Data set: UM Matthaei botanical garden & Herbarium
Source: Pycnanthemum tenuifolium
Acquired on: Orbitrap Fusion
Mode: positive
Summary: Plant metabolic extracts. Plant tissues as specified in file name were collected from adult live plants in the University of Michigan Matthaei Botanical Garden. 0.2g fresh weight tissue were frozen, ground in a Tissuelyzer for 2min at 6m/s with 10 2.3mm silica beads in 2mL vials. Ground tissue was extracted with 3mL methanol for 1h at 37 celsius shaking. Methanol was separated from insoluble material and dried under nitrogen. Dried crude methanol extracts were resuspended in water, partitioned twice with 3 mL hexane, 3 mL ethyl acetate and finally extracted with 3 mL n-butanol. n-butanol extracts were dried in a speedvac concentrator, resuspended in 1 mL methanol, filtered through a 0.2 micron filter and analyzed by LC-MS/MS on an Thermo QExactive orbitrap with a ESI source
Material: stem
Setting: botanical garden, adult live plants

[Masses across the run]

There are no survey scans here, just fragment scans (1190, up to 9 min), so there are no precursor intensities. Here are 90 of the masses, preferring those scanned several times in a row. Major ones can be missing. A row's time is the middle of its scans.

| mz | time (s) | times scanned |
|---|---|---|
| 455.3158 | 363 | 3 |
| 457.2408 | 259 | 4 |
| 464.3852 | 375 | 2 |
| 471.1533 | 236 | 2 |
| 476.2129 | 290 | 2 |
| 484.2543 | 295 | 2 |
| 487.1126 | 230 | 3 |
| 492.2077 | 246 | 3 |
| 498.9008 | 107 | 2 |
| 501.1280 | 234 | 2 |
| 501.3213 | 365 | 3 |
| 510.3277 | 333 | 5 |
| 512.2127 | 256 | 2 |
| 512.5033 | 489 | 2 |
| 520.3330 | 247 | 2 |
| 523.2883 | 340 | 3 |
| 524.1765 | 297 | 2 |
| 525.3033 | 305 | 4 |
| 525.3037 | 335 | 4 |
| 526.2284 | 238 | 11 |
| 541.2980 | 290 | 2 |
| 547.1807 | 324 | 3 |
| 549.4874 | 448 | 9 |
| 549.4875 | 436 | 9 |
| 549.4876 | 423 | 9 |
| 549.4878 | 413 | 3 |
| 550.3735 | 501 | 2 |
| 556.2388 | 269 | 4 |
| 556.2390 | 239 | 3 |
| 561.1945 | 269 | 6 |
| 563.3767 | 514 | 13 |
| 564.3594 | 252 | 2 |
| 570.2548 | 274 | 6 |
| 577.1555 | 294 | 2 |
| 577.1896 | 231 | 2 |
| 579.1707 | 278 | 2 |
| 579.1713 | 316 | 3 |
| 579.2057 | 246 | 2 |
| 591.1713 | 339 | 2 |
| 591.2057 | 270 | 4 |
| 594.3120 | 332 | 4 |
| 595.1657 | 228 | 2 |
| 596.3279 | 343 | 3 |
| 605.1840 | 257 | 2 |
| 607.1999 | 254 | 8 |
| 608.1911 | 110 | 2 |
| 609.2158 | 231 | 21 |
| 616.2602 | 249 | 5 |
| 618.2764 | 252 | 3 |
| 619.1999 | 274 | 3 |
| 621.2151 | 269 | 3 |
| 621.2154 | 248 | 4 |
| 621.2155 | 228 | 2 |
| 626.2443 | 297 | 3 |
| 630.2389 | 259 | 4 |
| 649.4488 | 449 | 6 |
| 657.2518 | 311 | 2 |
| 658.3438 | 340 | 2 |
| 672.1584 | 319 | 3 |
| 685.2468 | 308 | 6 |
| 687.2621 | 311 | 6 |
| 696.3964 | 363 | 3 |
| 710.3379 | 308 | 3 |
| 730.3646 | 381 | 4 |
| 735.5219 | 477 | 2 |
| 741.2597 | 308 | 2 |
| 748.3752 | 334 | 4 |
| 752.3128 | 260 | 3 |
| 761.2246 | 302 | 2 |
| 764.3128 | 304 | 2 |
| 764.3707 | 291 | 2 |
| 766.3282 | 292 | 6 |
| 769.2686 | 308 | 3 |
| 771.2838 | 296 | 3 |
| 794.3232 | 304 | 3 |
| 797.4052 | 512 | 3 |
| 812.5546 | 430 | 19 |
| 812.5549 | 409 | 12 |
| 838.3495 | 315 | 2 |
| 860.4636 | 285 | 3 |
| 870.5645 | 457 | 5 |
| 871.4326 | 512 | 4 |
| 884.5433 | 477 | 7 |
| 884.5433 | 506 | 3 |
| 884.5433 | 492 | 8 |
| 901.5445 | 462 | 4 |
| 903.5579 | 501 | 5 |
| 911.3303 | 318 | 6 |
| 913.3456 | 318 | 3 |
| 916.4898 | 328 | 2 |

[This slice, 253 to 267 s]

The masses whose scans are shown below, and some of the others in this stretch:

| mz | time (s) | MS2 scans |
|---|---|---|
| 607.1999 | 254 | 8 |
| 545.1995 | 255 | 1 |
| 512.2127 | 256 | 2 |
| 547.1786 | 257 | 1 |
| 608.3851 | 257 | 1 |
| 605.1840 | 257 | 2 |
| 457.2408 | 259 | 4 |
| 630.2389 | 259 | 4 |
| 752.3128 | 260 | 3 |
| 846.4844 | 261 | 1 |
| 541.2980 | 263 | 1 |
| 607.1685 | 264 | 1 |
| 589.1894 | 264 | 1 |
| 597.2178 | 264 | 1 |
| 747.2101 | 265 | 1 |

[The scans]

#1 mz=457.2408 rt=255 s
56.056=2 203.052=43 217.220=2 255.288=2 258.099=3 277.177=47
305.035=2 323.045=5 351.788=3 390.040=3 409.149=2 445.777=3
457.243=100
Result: Precursor loses C6H12O6 to 277.177. Peaks explained: 277.177 C15H26NaO3+, 203.052 C6H12NaO6+. Ion formula probably C21H38NaO9+.

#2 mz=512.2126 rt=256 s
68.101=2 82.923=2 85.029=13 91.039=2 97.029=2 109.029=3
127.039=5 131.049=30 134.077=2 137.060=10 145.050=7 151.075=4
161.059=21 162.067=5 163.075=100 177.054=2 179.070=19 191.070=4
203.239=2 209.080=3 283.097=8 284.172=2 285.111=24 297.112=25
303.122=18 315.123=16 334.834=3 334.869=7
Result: Ion C24H34NO11+, likely [M+NH4]+ of C24H30O11; structure open.

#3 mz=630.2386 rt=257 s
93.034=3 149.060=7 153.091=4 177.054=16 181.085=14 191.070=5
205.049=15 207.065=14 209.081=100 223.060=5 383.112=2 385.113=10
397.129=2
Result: Assigned ions: 209.081 C11H13O4+, 205.049 C11H9O4+, 177.054 C10H9O3+. Ion C28H40NO15+, likely [M+NH4]+ of C28H36O15; structure open.

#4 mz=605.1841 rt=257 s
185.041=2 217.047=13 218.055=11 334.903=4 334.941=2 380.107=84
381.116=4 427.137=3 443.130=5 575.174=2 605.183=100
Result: Ion C27H34NaO14+, likely [M+Na]+ of C27H34O14; structure open.
Chance of each structure for C27H34O14 [M+Na]+:
  COc1cc(C(=O)C(CO)Oc2c(OC)cc(C=CCO)cc2OC2OC(CO)C(O)C(O)C2O)cc(OC)c1O (in silico) 11%
  COc1cc(C=CCO)cc2c1OC(CO)C(c1cc(OC)c(OC3OC(CO)C(O)C(O)C3O)c(OC)c1O)O2 (in silico) 4%
  none of these 85%

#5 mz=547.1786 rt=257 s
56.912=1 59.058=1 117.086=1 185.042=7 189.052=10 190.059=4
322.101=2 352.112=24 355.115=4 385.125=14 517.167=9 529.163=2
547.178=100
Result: Ion C25H32NaO12+, likely [M+Na]+ of C25H32O12; structure open.
Chance of each structure for C25H32O12 [M+Na]+:
  COc1cc(C(=O)C(CO)Oc2ccc(CCCO)cc2OC2OC(CO)C(O)C(O)C2O)ccc1O (in silico) 17%
  none of these 83%

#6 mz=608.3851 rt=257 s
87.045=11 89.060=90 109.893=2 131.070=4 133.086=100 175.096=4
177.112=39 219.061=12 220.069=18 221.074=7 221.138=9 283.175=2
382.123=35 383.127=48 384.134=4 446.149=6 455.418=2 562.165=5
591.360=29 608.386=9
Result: Precursor loses NH3 to 591.360. [M+NH4]+ of C26H54O14, probably HO-PEG13-OH, OCCOCCOCCOCCOCCOCCOCCOCCOCCOCCOCCOCCOCCO. Likely class: Organooxygen compounds.
Chance of each structure for C26H54O14 [M+NH4]+:
  HO-PEG13-OH, OCCOCCOCCOCCOCCOCCOCCOCCOCCOCCOCCOCCOCCO 71%
  none of these 29%

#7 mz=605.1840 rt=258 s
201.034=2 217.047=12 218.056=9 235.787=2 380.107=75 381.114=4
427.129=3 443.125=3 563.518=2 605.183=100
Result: Ion C27H34NaO14+, likely [M+Na]+ of C27H34O14; structure open.
Chance of each structure for C27H34O14 [M+Na]+:
  COc1cc(C(=O)C(CO)Oc2c(OC)cc(C=CCO)cc2OC2OC(CO)C(O)C(O)C2O)cc(OC)c1O (in silico) 11%
  COc1cc(C=CCO)cc2c1OC(CO)C(c1cc(OC)c(OC3OC(CO)C(O)C(O)C3O)c(OC)c1O)O2 (in silico) 4%
  none of these 85%

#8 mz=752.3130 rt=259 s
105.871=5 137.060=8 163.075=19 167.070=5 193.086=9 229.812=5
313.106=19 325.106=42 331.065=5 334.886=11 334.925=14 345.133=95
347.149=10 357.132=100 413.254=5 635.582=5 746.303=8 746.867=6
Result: Peaks explained: 357.132 C20H21O6+, 345.133 C19H21O6+, 325.106 C19H17O5+, 313.106 C18H17O5+. Ion C36H50NO16+, likely [M+NH4]+ of C36H46O16; structure open.

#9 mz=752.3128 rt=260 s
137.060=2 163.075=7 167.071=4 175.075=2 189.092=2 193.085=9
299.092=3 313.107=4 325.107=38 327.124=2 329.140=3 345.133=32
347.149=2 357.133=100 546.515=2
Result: Peaks explained: 357.133 C20H21O6+, 325.107 C19H17O5+. Ion C36H50NO16+, likely [M+NH4]+ of C36H46O16; structure open.

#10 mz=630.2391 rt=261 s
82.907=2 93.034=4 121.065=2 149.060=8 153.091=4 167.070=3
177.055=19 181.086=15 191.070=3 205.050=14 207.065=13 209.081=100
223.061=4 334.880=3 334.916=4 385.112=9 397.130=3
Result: Fragment formulas: 385.112 C17H21O10+, 209.081 C11H13O4+, 207.065 C11H11O4+, 205.050 C11H9O4+, 181.086 C10H13O3+, 177.055 C10H9O3+. Ion C28H40NO15+, likely [M+NH4]+ of C28H36O15; structure open.

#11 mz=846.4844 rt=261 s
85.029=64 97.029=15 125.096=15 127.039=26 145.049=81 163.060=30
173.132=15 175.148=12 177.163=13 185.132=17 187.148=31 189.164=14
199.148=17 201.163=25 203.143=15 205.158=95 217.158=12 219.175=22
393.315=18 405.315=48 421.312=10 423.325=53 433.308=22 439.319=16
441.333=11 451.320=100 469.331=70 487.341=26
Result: Ion C42H72NO16+, likely [M+NH4]+ of C42H68O16; structure open. Likely class: Prenol lipids.

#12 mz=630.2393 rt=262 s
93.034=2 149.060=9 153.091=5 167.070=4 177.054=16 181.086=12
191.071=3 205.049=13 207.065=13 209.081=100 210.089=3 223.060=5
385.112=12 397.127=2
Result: Ion C28H40NO15+, likely [M+NH4]+ of C28H36O15; structure open.

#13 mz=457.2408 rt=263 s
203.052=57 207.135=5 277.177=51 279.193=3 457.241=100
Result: Fragment formulas: 279.193 C15H28NaO3+, 277.177 C15H26NaO3+, 207.135 C11H20NaO2+, 203.052 C6H12NaO6+. Ion C21H38NaO9+, likely [M+Na]+ of C21H38O9; structure open.

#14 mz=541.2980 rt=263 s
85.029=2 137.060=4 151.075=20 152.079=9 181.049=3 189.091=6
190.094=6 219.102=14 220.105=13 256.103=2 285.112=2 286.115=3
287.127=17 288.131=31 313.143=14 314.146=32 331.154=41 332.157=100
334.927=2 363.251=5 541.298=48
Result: Ion formula probably C26H46NaO10+. This scan alone may not settle the call.

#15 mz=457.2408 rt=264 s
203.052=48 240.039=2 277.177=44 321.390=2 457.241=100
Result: The ion is C21H38NaO9+.

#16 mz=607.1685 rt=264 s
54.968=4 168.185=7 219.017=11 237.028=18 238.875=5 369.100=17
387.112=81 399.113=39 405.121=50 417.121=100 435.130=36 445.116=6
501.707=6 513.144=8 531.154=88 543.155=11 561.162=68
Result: Precursor loses CH2O2 to 561.162, CH2O2 + H2O to 543.155. Ion formula probably C28H31O15+. This scan alone may not settle the call.

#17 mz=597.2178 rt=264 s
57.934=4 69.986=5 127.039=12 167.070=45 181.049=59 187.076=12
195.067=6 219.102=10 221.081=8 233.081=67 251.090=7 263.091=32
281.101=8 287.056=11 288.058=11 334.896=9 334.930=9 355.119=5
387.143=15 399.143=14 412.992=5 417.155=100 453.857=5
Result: Precursor loses C6H12O6 to 417.155. Fragment formulas: 417.155 C22H25O8+, 233.081 C13H13O4+, 181.049 C9H9O4+, 167.070 C9H11O3+. Tentatively COc1cc(C(=O)C2COC(c3cc(OC)c(OC4OC(CO)C(O)C(O)C4O)c(OC)c3)C2CO)cc(OC)c1O or a related isomer (C28H36O14, [M+H]+). Likely class: Lignan glycosides.

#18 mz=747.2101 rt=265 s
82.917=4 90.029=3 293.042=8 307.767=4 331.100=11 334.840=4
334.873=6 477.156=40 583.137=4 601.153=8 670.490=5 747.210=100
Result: Precursor loses C6H10O4 to 601.153. Tentatively Ligustroflavone, CC1OC(OCC2OC(Oc3cc(O)c4c(=O)cc(-c5ccc(O)cc5)oc4c3)C(OC3OC(C)C(O)C(O)C3O)C(O)C2O)C(O)C(O)C1O or a related isomer (C33H40O18, [M+Na]+). Likely class: Flavonoids.
Chance of each structure for C33H40O18 [M+Na]+:
  Ligustroflavone, CC1OC(OCC2OC(Oc3cc(O)c4c(=O)cc(-c5ccc(O)cc5)oc4c3)C(OC3OC(C)C(O)C(O)C3O)C(O)C2O)C(O)C(O)C1O 49%
  CC1OC(OC2C(O)C(C)OC(OCC3OC(Oc4ccc(-c5cc(=O)c6c(O)cc(O)cc6o5)cc4)C(O)C(O)C3O)C2O)C(O)C(O)C1O 3%
  none of these 48%

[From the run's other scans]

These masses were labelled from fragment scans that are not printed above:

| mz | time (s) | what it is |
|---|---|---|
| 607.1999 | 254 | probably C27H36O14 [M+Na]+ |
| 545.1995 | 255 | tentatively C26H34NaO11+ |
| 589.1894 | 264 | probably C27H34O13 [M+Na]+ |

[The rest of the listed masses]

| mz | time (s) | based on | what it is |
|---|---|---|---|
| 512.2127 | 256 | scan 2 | probably C24H30O11 [M+NH4]+ |
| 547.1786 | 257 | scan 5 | probably C25H32O12 [M+Na]+ |
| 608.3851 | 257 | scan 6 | likely HO-PEG13-OH, C26H54O14 [M+NH4]+, usually a lab contaminant |
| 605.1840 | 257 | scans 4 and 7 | probably C27H34O14 [M+Na]+ |
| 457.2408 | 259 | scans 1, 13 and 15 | probably C21H38O9 [M+Na]+ |
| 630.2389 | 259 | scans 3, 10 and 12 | probably C28H36O15 [M+NH4]+ |
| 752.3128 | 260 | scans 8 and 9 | probably C36H46O16 [M+NH4]+ |
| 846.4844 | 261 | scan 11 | probably C42H68O16 [M+NH4]+ |
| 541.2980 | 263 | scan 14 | tentatively C26H46NaO10+ |
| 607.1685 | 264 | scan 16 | tentatively C28H31O15+ |
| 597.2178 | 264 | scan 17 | tentatively COc1cc(C(=O)C2COC(c3cc(OC)c(OC4OC(CO)C(O)C(O)C4O)c(OC)c3)C2CO)cc(OC)c1O or an isomer, C28H36O14 [M+H]+ |
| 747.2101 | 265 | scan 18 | tentatively Ligustroflavone or an isomer, C33H40O18 [M+Na]+ |